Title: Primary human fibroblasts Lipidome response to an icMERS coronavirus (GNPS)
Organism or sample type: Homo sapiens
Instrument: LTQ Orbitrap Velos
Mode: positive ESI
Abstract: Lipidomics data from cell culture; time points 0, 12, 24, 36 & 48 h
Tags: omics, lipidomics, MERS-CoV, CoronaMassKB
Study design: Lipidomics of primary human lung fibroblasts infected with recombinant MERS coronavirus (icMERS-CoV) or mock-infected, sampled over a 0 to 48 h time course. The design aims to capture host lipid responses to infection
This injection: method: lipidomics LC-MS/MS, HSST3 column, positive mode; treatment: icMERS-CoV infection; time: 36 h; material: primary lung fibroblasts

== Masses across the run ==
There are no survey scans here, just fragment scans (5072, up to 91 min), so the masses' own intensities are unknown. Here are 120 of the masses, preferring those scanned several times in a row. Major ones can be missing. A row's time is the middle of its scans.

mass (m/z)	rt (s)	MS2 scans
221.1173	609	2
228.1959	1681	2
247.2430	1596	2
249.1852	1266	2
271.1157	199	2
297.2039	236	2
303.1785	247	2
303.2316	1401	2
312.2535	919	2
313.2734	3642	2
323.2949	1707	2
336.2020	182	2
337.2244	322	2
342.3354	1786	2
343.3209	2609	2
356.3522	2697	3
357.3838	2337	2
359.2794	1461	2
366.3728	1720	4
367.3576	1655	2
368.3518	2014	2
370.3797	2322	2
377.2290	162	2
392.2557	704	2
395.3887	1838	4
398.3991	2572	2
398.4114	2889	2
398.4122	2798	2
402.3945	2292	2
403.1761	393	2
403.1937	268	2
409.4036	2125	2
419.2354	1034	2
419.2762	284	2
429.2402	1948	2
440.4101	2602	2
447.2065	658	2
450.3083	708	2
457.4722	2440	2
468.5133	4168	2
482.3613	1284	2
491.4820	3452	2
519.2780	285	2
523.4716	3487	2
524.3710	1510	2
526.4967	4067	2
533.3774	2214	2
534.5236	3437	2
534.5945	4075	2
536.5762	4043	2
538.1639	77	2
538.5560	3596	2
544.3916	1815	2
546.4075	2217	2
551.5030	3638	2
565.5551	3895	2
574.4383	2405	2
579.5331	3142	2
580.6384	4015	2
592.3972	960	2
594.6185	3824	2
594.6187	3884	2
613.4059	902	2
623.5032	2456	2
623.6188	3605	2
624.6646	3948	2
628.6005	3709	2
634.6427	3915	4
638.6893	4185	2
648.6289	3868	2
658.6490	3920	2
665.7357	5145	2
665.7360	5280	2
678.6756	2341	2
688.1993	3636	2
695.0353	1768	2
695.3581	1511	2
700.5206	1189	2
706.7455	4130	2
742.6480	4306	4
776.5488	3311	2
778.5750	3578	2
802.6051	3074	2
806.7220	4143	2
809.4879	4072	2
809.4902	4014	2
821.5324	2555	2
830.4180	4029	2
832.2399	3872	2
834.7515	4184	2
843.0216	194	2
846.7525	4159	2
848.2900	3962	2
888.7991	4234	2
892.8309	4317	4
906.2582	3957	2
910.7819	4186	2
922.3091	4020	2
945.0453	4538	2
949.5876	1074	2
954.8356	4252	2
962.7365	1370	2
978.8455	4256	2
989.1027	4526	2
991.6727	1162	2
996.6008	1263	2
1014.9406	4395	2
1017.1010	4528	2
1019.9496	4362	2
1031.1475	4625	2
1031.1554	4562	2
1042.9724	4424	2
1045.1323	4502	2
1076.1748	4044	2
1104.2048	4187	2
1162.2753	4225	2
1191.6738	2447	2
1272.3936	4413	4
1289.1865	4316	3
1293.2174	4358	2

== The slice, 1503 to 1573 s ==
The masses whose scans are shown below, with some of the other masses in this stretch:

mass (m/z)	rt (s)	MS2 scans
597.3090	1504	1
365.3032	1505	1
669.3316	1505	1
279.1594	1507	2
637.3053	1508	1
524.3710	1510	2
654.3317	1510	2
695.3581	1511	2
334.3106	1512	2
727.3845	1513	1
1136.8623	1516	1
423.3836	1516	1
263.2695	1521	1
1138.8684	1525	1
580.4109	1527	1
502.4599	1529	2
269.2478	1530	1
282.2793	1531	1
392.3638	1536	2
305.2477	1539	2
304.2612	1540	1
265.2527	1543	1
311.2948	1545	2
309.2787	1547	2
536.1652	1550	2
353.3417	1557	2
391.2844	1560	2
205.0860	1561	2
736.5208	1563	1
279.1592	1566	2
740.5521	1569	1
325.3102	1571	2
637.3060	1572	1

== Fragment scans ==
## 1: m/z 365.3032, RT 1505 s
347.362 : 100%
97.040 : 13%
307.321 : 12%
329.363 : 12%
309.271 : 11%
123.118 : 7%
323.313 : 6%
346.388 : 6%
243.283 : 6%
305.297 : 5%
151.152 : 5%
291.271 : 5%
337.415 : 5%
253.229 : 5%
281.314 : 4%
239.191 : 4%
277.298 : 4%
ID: Best ion formula, uncertain: C23H41O3+. A better scan would help confirm this.

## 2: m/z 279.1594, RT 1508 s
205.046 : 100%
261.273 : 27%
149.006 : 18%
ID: The ion is C16H23O4+. A better scan would help confirm this. Much of the strong signal is not assigned to this ion.

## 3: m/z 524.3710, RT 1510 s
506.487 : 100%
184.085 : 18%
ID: The ion is C26H55NO7P+. Much of the strong signal is not assigned to this ion.

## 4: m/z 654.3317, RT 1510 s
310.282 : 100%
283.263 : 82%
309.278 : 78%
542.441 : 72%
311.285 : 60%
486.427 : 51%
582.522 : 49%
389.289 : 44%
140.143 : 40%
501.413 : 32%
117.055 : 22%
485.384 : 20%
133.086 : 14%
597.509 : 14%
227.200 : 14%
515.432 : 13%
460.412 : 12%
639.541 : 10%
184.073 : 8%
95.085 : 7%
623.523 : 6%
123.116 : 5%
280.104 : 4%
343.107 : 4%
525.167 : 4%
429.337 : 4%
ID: Fragments with one fitting formula: 140.143 C9H18N+, 123.116 C9H15+, 117.055 C5H9O3+, 95.085 C7H11+. No formula scored well. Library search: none.

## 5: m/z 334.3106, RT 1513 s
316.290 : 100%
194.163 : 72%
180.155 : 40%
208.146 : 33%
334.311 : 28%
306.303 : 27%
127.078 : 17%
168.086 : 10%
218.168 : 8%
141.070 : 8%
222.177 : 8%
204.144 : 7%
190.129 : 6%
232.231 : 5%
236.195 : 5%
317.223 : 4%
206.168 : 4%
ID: Best ion formula, uncertain: C22H40NO+. A better scan would help confirm this. Much of the strong signal is not assigned to this ion.

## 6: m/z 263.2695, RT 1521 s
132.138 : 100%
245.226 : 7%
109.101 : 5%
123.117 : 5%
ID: Best ion formula, uncertain: C14H35N2O2+.
Peaks: m/z 132.138 C7H18NO+; m/z 123.117 C9H15+; m/z 109.101 C8H13+

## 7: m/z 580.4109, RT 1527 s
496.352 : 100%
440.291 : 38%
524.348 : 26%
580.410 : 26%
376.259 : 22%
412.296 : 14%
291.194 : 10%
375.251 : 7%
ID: Best ion formula, uncertain: C35H54N3O4+.
Peaks: m/z 580.410 precursor; m/z 524.348 C31H46N3O4+ loss of C4H8; m/z 496.352 C30H46N3O3+ loss of C5H8O; m/z 440.291 C26H38N3O3+; m/z 412.296 C25H38N3O2+; m/z 376.259 C21H34N3O3+

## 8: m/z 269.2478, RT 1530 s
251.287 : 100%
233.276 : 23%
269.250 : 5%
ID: Best ion formula, uncertain: C17H33O2+. A better scan would help confirm this. Much of the strong signal is not assigned to this ion.

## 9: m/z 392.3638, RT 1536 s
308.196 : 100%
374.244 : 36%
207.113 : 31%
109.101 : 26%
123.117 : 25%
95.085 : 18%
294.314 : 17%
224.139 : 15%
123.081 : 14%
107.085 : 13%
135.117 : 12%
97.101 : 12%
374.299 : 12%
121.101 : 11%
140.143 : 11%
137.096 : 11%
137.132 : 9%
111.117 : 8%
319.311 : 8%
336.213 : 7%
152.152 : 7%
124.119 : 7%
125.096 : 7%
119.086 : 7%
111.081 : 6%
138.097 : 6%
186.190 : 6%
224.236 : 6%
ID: Fragments with one fitting formula: 140.143 C9H18N+, 137.132 C10H17+, 135.117 C10H15+, 123.117 C9H15+, 123.081 C8H11O+, 121.101 C9H13+, 119.086 C9H11+, 111.117 C8H15+, 109.101 C8H13+, 107.085 C8H11+, 97.101 C7H13+, 95.085 C7H11+. No formula scored well. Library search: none.

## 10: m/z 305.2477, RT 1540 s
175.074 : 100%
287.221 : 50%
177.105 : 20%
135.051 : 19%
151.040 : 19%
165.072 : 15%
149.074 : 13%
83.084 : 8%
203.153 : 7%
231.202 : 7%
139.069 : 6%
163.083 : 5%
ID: The ion is C20H33O2+. A better scan would help confirm this. Much of the strong signal is not assigned to this ion.

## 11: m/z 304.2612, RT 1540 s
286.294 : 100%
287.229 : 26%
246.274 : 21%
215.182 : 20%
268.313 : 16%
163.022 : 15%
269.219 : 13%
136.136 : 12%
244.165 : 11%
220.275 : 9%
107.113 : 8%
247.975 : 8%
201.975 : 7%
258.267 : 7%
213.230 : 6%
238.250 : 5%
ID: The ion is C18H35NNaO+. This ion alone may not settle the call.

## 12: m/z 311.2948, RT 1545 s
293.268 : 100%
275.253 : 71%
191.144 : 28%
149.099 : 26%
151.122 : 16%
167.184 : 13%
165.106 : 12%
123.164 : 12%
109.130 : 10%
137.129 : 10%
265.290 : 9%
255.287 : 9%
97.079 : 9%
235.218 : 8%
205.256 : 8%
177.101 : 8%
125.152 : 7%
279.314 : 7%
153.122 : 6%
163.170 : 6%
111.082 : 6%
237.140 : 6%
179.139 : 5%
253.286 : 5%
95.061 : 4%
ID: Best ion formula, uncertain: C20H39O2+. Much of the strong signal is not assigned to this ion.

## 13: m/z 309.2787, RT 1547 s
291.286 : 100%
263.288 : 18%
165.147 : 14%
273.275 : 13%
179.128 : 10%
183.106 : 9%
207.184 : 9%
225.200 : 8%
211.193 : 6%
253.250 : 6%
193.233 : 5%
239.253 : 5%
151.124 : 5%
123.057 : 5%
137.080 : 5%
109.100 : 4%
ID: The ion is C20H37O2+. A better scan would help confirm this. Much of the strong signal is not assigned to this ion.

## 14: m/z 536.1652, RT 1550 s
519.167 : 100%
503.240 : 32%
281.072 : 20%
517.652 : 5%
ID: Reads as siloxane background ion. A better scan would help confirm this.

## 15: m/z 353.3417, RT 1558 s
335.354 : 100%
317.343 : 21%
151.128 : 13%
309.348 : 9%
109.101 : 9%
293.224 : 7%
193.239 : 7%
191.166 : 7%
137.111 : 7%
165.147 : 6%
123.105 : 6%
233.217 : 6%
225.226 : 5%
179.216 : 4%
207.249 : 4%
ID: The ion is C23H45O2+. A better scan would help confirm this. Much of the strong signal is not assigned to this ion.

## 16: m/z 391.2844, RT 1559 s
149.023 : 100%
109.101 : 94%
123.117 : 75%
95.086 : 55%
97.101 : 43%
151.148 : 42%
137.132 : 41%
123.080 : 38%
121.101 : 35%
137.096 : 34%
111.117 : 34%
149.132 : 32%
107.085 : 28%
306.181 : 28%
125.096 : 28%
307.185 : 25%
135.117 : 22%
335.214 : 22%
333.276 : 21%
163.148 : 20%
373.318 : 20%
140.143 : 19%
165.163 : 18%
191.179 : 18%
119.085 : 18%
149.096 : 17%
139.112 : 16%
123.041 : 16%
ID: Ion C24H39O4+, likely [M+H]+ of C24H38O4; structure open.
Peaks: m/z 306.181 C18H26O4+•; m/z 191.179 C14H23+; m/z 165.163 C12H21+; m/z 163.148 C12H19+; m/z 151.148 C11H19+; m/z 149.132 C11H17+; m/z 149.096 C10H13O+; m/z 149.023 C8H5O3+; m/z 139.112 C9H15O+; m/z 137.132 C10H17+; m/z 137.096 C9H13O+; m/z 135.117 C10H15+; m/z 125.096 C8H13O+; m/z 123.117 C9H15+; m/z 123.080 C8H11O+; m/z 121.101 C9H13+; m/z 119.085 C9H11+; m/z 111.117 C8H15+; m/z 109.101 C8H13+; m/z 107.085 C8H11+; m/z 97.101 C7H13+; m/z 95.086 C7H11+

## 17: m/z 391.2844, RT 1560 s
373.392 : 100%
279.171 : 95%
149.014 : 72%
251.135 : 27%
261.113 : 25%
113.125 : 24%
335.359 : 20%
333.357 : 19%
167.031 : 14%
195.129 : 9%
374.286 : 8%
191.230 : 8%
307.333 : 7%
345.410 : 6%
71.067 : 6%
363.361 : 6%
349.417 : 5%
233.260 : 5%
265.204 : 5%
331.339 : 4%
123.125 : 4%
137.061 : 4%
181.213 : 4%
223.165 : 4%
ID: The ion is C24H39O4+. A better scan would help confirm this. Much of the strong signal is not assigned to this ion.

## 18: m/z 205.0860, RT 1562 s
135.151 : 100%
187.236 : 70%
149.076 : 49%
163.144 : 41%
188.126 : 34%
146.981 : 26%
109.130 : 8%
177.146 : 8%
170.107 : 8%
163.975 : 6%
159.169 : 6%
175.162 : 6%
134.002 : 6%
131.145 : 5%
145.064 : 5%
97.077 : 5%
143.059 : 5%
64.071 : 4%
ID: The ion is C12H13O3+. A better scan would help confirm this. Much of the strong signal is not assigned to this ion.

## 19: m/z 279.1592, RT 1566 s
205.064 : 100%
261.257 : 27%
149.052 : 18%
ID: The ion is C16H23O4+. A better scan would help confirm this. Much of the strong signal is not assigned to this ion.

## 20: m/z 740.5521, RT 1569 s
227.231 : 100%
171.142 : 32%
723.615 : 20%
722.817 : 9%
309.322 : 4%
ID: Best ion formula, uncertain: C38H78NO12+. A better scan would help confirm this. Much of the strong signal is not assigned to this ion.

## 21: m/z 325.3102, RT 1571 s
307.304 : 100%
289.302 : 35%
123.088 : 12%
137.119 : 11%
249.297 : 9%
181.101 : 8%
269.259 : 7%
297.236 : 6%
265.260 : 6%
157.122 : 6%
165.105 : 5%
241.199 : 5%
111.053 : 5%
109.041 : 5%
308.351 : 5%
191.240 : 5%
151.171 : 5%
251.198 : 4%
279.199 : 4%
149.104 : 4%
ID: The ion is C21H41O2+. A better scan would help confirm this.

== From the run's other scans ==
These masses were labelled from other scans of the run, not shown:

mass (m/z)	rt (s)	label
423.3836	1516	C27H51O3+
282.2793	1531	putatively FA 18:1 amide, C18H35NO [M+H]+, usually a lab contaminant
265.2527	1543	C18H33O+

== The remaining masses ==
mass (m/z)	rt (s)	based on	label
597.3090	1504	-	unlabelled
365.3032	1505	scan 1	tentatively C23H41O3+
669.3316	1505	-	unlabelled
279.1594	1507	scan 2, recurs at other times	probably C16H23O4+ (the spectrum may be mixed) (perhaps background, or a peak's tail)
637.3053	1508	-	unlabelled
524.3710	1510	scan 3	probably C26H55NO7P+ (the spectrum may be mixed)
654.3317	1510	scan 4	unlabelled
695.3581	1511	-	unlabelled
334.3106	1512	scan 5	tentatively C22H40NO+ (the spectrum may be mixed)
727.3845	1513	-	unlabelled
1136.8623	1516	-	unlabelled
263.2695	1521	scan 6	tentatively C14H35N2O2+
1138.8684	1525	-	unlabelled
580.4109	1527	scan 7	tentatively C35H54N3O4+
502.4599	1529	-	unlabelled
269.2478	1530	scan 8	tentatively C17H33O2+ (the spectrum may be mixed)
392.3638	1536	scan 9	unlabelled
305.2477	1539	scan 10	probably C20H33O2+ (the spectrum may be mixed)
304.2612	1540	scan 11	probably C18H35NNaO+
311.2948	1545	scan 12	tentatively C20H39O2+ (the spectrum may be mixed)
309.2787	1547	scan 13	probably C20H37O2+ (the spectrum may be mixed)
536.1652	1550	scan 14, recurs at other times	probably a siloxane background ion (perhaps background, or a peak's tail)
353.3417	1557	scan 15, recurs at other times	probably C23H45O2+ (the spectrum may be mixed) (perhaps background, or a peak's tail)
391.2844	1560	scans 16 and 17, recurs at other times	probably C24H38O4 [M+H]+ (perhaps background, or a peak's tail)
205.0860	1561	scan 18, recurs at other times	probably C12H13O3+ (the spectrum may be mixed) (perhaps background, or a peak's tail)
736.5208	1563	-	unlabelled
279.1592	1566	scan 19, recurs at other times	probably C16H23O4+ (the spectrum may be mixed) (perhaps background, or a peak's tail)
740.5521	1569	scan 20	tentatively C38H78NO12+ (the spectrum may be mixed)
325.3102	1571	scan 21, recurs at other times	probably C21H41O2+ (perhaps background, or a peak's tail)
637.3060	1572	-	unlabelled